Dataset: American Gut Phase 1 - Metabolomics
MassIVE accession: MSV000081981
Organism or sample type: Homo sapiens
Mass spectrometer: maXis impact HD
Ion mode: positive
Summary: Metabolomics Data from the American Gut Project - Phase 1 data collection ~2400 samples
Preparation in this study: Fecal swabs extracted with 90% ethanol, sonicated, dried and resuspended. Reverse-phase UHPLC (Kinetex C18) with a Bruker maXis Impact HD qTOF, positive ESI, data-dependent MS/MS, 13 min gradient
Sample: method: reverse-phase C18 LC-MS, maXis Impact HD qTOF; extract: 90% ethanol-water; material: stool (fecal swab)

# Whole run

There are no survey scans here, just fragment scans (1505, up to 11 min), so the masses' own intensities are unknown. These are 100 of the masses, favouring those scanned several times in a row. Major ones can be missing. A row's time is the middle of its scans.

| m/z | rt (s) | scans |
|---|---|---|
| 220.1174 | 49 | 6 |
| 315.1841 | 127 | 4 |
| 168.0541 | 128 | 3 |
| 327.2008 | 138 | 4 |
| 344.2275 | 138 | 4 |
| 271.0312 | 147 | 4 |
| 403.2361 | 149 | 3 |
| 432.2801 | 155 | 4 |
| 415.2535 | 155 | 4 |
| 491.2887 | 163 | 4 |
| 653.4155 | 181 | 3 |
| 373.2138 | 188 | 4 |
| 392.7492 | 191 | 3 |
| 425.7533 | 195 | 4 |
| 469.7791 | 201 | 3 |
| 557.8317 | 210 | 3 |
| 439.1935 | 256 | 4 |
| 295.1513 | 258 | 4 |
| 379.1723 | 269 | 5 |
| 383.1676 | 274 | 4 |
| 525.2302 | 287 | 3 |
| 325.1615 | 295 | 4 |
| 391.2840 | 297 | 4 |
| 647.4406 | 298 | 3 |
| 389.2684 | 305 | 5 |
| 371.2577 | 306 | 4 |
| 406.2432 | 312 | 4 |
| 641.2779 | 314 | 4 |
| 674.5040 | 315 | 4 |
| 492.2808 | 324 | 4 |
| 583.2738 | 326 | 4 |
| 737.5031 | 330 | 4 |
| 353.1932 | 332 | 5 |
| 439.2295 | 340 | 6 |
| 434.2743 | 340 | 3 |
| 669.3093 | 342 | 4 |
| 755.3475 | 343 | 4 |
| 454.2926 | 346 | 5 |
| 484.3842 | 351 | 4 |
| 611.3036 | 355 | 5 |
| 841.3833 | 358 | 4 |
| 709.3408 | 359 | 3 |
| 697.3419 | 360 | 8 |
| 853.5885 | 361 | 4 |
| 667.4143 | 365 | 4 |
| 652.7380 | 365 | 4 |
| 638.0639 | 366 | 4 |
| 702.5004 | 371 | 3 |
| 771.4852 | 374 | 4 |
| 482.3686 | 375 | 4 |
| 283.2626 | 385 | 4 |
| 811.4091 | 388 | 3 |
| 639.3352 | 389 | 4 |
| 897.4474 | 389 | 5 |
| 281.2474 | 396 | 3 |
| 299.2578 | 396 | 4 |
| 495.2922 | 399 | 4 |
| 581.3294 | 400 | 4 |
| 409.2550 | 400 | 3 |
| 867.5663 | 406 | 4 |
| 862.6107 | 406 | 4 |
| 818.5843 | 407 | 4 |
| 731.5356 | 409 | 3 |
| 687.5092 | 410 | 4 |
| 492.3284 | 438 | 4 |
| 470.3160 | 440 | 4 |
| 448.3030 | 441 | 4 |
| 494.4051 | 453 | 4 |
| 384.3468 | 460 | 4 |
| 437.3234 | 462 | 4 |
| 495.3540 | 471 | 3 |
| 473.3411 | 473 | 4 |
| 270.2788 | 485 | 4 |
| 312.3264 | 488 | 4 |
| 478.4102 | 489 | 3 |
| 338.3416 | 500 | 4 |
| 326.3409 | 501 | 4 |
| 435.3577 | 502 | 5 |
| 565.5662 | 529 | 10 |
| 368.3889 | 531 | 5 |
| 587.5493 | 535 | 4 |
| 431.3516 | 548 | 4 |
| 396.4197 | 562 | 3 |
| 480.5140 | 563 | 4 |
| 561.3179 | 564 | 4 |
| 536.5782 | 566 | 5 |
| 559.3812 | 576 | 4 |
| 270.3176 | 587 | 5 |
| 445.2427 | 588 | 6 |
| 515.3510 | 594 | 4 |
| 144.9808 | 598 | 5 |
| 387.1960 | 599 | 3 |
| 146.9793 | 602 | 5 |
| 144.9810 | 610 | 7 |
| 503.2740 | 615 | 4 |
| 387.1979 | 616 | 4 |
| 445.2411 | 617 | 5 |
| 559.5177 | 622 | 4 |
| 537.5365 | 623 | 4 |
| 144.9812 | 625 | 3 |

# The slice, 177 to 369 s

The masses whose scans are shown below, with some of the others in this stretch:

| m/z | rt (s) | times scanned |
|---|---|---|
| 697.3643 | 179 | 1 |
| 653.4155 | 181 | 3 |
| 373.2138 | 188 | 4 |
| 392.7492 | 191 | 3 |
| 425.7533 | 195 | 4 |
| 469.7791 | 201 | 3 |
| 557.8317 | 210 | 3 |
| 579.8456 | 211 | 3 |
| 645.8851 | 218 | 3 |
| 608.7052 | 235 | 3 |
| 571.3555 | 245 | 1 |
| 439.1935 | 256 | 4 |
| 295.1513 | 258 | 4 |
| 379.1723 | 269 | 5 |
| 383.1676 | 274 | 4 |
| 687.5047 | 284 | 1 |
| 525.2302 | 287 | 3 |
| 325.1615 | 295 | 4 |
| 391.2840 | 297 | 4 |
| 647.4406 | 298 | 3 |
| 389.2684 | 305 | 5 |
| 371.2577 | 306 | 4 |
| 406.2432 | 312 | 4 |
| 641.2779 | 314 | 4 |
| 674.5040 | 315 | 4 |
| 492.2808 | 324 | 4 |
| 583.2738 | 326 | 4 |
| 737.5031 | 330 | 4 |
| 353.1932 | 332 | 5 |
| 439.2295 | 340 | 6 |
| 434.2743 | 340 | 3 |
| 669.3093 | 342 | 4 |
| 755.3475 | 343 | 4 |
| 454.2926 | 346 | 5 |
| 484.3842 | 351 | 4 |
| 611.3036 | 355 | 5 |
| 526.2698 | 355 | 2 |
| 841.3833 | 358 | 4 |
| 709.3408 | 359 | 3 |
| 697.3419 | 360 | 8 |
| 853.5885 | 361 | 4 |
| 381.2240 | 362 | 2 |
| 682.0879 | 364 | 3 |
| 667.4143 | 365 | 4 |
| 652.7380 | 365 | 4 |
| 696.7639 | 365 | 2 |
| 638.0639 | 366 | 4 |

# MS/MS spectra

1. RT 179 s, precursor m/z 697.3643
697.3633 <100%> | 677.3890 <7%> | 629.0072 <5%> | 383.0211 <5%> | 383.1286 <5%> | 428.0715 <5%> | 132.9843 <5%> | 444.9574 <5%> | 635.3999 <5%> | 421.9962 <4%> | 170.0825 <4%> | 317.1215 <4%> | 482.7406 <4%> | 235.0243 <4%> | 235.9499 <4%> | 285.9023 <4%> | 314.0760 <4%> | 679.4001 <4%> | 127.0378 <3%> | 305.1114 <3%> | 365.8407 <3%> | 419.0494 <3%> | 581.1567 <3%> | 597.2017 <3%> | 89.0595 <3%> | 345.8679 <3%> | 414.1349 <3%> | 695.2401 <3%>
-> Best ion formula, uncertain: C30H58NaO16+. This ion alone may not settle the call.

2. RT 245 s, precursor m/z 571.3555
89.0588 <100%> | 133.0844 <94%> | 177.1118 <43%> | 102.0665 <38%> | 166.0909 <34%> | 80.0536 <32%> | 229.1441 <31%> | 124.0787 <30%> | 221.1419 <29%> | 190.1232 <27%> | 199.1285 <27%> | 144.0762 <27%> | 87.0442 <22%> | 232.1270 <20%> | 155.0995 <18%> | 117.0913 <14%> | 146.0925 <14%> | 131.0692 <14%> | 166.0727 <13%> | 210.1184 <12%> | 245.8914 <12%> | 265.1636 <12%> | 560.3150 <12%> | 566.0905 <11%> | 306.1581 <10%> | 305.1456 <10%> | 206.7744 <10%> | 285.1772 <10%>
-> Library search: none. No confident formula. By mass alone: 144.0762 C5H10N3O2+, 117.0913 C6H13O2+, 89.0588 C4H9O2+, 87.0442 C4H7O2+.

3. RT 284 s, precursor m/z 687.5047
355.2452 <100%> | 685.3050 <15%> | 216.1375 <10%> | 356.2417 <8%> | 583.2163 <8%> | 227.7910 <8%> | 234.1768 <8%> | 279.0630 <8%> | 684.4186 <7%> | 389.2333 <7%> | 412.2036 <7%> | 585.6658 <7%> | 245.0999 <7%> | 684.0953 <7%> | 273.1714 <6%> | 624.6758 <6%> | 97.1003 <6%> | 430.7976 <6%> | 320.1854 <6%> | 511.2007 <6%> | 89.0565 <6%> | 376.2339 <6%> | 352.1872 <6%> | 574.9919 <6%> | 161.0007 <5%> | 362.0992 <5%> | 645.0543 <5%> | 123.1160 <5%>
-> C36H72NaO10+; most likely C18H36O5 as [2M+Na]+. No structure assigned. This ion alone may not settle the call. Confidence 0.81.
Assigned peaks:
97.1003 C7H13+
123.1160 C9H15+
245.0999 C9H18NaO6+

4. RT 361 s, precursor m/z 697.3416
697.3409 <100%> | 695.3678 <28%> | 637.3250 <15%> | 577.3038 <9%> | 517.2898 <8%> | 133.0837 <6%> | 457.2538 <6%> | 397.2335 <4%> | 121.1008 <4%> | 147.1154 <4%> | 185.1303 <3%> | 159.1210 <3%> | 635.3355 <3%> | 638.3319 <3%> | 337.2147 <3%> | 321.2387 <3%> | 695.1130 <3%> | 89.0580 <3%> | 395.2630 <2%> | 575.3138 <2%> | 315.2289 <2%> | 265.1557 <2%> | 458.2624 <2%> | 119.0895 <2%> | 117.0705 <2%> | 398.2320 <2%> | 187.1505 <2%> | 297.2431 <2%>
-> Best ion formula, uncertain: C33H54NaO14+. This scan alone may not settle the call.

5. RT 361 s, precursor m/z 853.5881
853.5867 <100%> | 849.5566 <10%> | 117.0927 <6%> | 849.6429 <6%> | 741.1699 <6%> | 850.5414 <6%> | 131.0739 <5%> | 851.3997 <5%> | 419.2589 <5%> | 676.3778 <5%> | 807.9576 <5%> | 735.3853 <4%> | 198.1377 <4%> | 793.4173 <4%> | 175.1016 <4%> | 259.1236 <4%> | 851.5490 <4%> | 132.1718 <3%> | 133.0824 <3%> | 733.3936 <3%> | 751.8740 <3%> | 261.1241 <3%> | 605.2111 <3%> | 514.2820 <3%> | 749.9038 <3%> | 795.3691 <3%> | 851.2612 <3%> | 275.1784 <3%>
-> Best ion formula, uncertain: C42H86NaO15+. This ion alone may not settle the call.

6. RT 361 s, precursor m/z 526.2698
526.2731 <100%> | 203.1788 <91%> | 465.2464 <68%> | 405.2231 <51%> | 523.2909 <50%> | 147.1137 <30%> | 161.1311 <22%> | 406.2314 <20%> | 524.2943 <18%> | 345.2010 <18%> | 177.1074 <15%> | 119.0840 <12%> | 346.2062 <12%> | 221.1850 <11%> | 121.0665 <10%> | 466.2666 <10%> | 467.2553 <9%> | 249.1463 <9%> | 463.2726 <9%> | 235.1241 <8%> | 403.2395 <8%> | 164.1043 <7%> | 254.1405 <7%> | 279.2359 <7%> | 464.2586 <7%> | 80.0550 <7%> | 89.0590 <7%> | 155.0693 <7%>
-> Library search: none. No confident formula. Mass differences fit C6H12O6 to 346.2062. By mass alone: 89.0590 C4H9O2+.

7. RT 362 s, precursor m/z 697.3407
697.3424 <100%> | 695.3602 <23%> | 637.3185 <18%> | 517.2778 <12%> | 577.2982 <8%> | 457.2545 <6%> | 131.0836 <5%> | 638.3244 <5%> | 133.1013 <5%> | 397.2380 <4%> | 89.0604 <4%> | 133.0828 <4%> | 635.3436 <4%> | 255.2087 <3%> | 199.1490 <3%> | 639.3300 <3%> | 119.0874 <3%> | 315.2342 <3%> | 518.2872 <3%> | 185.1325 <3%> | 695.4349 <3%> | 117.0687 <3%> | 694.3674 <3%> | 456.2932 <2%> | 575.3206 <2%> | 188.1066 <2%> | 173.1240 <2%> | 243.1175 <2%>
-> Best ion formula, uncertain: C33H54NaO14+. This scan alone may not settle the call. Confidence 0.76.
Assigned peaks:
89.0604 C4H9O2+
117.0687 C9H9+
133.1013 C10H13+
185.1325 C14H17+
243.1175 C19H15+
457.2545 C25H38NaO6+
517.2778 C27H42NaO8+
518.2872 C27H43NaO8+•
637.3185 C31H50NaO12+ (loss of C2H4O2)
639.3300 C31H52NaO12+ (loss of C2H2O2)
697.3424 C33H54NaO14+ precursor

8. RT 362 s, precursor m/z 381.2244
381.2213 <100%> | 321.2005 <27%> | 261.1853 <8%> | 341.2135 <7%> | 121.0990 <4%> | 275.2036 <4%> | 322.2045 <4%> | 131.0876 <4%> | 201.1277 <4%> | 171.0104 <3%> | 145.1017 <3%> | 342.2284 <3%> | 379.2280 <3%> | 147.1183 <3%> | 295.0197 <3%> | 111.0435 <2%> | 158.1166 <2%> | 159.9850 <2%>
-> Best ion formula, uncertain: C19H34NaO6+. This scan alone may not settle the call.

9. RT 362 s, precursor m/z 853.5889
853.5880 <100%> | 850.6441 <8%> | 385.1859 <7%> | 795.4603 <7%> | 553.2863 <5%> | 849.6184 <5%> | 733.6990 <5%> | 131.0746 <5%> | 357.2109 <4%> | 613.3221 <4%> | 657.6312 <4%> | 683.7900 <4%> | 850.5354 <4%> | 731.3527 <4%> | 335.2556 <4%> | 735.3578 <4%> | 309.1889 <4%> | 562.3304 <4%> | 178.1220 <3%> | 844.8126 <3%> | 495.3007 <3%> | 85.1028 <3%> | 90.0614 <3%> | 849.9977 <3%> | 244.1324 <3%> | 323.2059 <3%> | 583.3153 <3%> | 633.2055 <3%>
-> Best ion formula, uncertain: C42H86NaO15+. This ion alone may not settle the call.

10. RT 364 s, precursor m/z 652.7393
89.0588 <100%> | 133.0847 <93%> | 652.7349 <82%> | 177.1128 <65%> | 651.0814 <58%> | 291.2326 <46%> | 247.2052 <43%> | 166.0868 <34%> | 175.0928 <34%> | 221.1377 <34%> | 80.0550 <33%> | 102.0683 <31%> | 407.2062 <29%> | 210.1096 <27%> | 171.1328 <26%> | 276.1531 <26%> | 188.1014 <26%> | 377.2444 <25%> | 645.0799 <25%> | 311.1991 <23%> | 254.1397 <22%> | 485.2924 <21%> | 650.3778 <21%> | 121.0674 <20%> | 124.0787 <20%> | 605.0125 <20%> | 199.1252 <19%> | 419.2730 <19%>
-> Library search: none. No confident formula. By mass alone: 166.0868 C9H12NO2+, 89.0588 C4H9O2+.

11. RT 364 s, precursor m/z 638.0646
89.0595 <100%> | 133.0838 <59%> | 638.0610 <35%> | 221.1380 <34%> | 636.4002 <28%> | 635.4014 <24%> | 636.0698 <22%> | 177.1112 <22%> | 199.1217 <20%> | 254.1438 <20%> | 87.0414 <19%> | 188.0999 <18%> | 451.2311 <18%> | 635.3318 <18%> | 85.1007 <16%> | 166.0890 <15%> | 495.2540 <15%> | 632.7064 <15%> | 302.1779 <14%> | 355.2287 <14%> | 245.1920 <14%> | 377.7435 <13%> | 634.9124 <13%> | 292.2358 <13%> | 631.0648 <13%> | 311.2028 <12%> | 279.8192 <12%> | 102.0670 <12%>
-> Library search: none. No confident formula. By mass alone: 89.0595 C4H9O2+, 85.1007 C6H13+.

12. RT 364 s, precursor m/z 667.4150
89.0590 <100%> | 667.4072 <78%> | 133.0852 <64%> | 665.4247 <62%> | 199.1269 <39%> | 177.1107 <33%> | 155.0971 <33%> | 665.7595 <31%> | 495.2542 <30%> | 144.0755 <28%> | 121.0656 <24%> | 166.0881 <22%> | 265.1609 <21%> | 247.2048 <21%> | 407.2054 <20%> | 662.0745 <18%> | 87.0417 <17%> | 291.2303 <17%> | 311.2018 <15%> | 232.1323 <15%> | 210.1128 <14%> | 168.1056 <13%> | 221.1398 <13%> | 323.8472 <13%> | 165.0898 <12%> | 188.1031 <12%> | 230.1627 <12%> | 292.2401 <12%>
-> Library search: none. No confident formula. By mass alone: 144.0755 C5H10N3O2+, 89.0590 C4H9O2+.

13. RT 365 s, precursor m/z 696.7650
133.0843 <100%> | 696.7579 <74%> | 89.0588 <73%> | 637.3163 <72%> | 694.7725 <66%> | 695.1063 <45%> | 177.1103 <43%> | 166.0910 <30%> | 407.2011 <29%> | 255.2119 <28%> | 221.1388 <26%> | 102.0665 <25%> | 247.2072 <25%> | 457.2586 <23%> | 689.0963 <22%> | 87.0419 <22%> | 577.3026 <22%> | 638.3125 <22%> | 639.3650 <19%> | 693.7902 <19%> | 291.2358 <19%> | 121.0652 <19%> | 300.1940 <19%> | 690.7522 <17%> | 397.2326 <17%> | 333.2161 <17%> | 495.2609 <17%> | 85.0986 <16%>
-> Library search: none. No confident formula. By mass alone: 121.0652 C8H9O+, 89.0588 C4H9O2+.

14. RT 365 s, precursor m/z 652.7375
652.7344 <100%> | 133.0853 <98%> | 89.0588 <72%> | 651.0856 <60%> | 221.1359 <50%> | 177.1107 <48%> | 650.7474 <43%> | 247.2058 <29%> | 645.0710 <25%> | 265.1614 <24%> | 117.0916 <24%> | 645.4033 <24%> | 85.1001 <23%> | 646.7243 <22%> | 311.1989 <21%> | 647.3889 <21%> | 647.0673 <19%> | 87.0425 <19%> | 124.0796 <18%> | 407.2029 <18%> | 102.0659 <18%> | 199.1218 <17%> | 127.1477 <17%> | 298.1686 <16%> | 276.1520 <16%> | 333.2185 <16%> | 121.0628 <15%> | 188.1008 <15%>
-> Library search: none. No confident formula. By mass alone: 127.1477 C9H19+, 117.0916 C6H13O2+, 89.0588 C4H9O2+, 85.1001 C6H13+.

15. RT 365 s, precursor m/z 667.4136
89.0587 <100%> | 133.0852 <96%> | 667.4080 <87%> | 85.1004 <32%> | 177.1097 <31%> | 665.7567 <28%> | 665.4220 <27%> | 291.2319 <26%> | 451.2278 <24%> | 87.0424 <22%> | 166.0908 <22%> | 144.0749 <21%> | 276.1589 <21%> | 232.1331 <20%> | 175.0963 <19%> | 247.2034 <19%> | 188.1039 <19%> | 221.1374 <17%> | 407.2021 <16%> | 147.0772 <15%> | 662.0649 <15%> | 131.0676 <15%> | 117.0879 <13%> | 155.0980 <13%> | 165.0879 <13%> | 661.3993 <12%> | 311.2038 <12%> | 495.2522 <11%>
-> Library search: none. No confident formula. By mass alone: 89.0587 C4H9O2+, 85.1004 C6H13+.

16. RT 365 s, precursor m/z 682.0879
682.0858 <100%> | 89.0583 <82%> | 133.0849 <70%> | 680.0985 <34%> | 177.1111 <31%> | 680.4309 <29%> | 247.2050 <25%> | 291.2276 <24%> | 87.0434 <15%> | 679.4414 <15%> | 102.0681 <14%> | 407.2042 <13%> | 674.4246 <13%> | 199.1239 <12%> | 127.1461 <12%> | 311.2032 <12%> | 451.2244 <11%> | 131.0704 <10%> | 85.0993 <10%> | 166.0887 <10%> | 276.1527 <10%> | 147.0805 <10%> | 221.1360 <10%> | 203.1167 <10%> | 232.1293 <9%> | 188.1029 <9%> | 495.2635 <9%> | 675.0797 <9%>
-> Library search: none. No confident formula. By mass alone: 131.0704 C6H11O3+, 87.0434 C4H7O2+.

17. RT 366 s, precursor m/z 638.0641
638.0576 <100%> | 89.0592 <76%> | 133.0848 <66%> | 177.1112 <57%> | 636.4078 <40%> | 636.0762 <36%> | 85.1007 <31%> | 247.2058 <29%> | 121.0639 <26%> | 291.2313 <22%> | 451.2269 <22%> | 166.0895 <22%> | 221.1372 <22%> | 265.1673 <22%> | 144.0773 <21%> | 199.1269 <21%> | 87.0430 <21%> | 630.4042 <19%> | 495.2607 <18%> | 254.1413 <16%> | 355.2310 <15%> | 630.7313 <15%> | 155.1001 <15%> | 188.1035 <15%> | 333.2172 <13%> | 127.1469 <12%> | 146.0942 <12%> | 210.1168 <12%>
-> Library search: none. No confident formula. By mass alone: 127.1469 C9H19+, 89.0592 C4H9O2+, 87.0430 C4H7O2+, 85.1007 C6H13+.

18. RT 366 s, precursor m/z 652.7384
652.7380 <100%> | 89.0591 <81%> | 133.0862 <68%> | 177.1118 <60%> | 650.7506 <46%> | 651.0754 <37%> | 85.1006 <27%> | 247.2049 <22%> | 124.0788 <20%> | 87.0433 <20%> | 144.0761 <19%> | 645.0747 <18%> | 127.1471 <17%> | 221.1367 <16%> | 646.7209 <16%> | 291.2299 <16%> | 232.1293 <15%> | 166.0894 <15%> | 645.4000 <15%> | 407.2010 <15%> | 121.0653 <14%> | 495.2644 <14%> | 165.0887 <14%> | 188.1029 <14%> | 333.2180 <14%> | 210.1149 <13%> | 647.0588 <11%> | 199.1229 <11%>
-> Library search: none. No confident formula. By mass alone: 144.0761 C5H10N3O2+, 133.0862 C6H13O3+, 127.1471 C9H19+, 121.0653 C8H9O+, 89.0591 C4H9O2+, 87.0433 C4H7O2+, 85.1006 C6H13+.

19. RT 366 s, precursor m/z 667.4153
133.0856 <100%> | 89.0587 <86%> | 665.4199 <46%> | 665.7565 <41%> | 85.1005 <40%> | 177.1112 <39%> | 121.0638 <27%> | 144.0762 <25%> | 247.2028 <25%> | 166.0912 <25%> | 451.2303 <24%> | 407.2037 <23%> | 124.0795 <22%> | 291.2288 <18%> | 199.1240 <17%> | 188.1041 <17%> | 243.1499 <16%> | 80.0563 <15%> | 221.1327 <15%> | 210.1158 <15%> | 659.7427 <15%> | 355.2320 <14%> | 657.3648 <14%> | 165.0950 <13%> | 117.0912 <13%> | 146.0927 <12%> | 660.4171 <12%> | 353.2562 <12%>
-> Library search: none. No confident formula. By mass alone: 144.0762 C5H10N3O2+, 117.0912 C6H13O2+, 89.0587 C4H9O2+, 85.1005 C6H13+.

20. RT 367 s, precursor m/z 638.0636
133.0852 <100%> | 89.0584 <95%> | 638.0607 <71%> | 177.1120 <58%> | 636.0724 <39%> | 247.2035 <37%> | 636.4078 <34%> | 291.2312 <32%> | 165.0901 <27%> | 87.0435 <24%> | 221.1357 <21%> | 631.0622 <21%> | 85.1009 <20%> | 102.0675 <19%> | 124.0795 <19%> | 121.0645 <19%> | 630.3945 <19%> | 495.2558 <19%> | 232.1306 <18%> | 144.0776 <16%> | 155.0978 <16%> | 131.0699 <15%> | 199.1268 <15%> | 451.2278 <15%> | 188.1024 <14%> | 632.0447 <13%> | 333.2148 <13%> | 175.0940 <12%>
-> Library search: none. No confident formula. By mass alone: 87.0435 C4H7O2+, 85.1009 C6H13+.

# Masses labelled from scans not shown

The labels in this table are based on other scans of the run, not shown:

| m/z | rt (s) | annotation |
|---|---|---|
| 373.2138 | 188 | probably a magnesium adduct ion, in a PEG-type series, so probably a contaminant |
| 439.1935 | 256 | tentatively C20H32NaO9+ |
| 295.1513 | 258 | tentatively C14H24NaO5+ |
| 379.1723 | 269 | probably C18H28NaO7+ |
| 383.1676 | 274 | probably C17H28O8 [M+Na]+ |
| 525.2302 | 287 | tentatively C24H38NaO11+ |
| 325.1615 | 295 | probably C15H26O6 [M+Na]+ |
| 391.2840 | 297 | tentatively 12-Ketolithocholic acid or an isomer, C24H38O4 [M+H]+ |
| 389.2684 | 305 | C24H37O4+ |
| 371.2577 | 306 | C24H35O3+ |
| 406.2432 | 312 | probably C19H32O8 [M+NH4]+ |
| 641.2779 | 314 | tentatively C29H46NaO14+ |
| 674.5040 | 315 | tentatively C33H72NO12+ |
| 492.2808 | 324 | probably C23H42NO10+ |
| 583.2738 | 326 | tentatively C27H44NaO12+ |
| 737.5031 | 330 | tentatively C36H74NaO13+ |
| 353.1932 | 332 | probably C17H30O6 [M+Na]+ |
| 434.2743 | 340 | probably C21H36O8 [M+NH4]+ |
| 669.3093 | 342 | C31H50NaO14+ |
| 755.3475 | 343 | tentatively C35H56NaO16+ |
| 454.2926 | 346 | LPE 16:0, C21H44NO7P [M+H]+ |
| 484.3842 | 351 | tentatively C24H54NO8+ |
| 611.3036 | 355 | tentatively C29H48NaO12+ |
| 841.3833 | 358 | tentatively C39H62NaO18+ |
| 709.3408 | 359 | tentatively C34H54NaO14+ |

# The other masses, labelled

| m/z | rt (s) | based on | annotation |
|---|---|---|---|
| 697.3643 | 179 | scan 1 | tentatively C30H58NaO16+ |
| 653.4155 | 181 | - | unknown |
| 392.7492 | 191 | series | likely an ethoxylated polymer, in a series 44.026 Da apart in neutral mass |
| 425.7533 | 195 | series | likely an ethoxylated polymer, in a series 44.026 Da apart in neutral mass |
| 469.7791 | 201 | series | likely an ethoxylated polymer, in a series 44.026 Da apart in neutral mass |
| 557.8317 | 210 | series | likely an ethoxylated polymer, in a series 44.026 Da apart in neutral mass |
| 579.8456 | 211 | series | likely an ethoxylated polymer, in a series 44.026 Da apart in neutral mass |
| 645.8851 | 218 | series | likely an ethoxylated polymer, in a series 44.026 Da apart in neutral mass |
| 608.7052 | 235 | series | likely an ethoxylated polymer, in a series 44.026 Da apart in neutral mass |
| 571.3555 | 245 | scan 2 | unknown |
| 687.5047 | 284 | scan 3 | probably C18H36O5 [2M+Na]+ |
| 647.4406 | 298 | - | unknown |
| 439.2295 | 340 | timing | probably [M+Na]+ of the molecule that gives 434.2743 (C21H36O8) |
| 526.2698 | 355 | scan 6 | unknown |
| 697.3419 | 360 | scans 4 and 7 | tentatively C33H54NaO14+ |
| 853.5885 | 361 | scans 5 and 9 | tentatively C42H86NaO15+ |
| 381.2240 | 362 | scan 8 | tentatively C19H34NaO6+ |
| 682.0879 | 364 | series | likely an ethoxylated polymer, in a series 44.026 Da apart in neutral mass |
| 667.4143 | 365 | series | likely an ethoxylated polymer, in a series 44.026 Da apart in neutral mass |
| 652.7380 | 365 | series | likely an ethoxylated polymer, in a series 44.026 Da apart in neutral mass |
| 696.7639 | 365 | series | likely an ethoxylated polymer, in a series 44.026 Da apart in neutral mass |
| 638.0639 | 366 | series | likely an ethoxylated polymer, in a series 44.026 Da apart in neutral mass |

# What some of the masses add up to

- At 340 s, 2 masses probably come from one molecule, C21H36O8: 434.2743 [M+NH4]+ and 439.2295 [M+Na]+.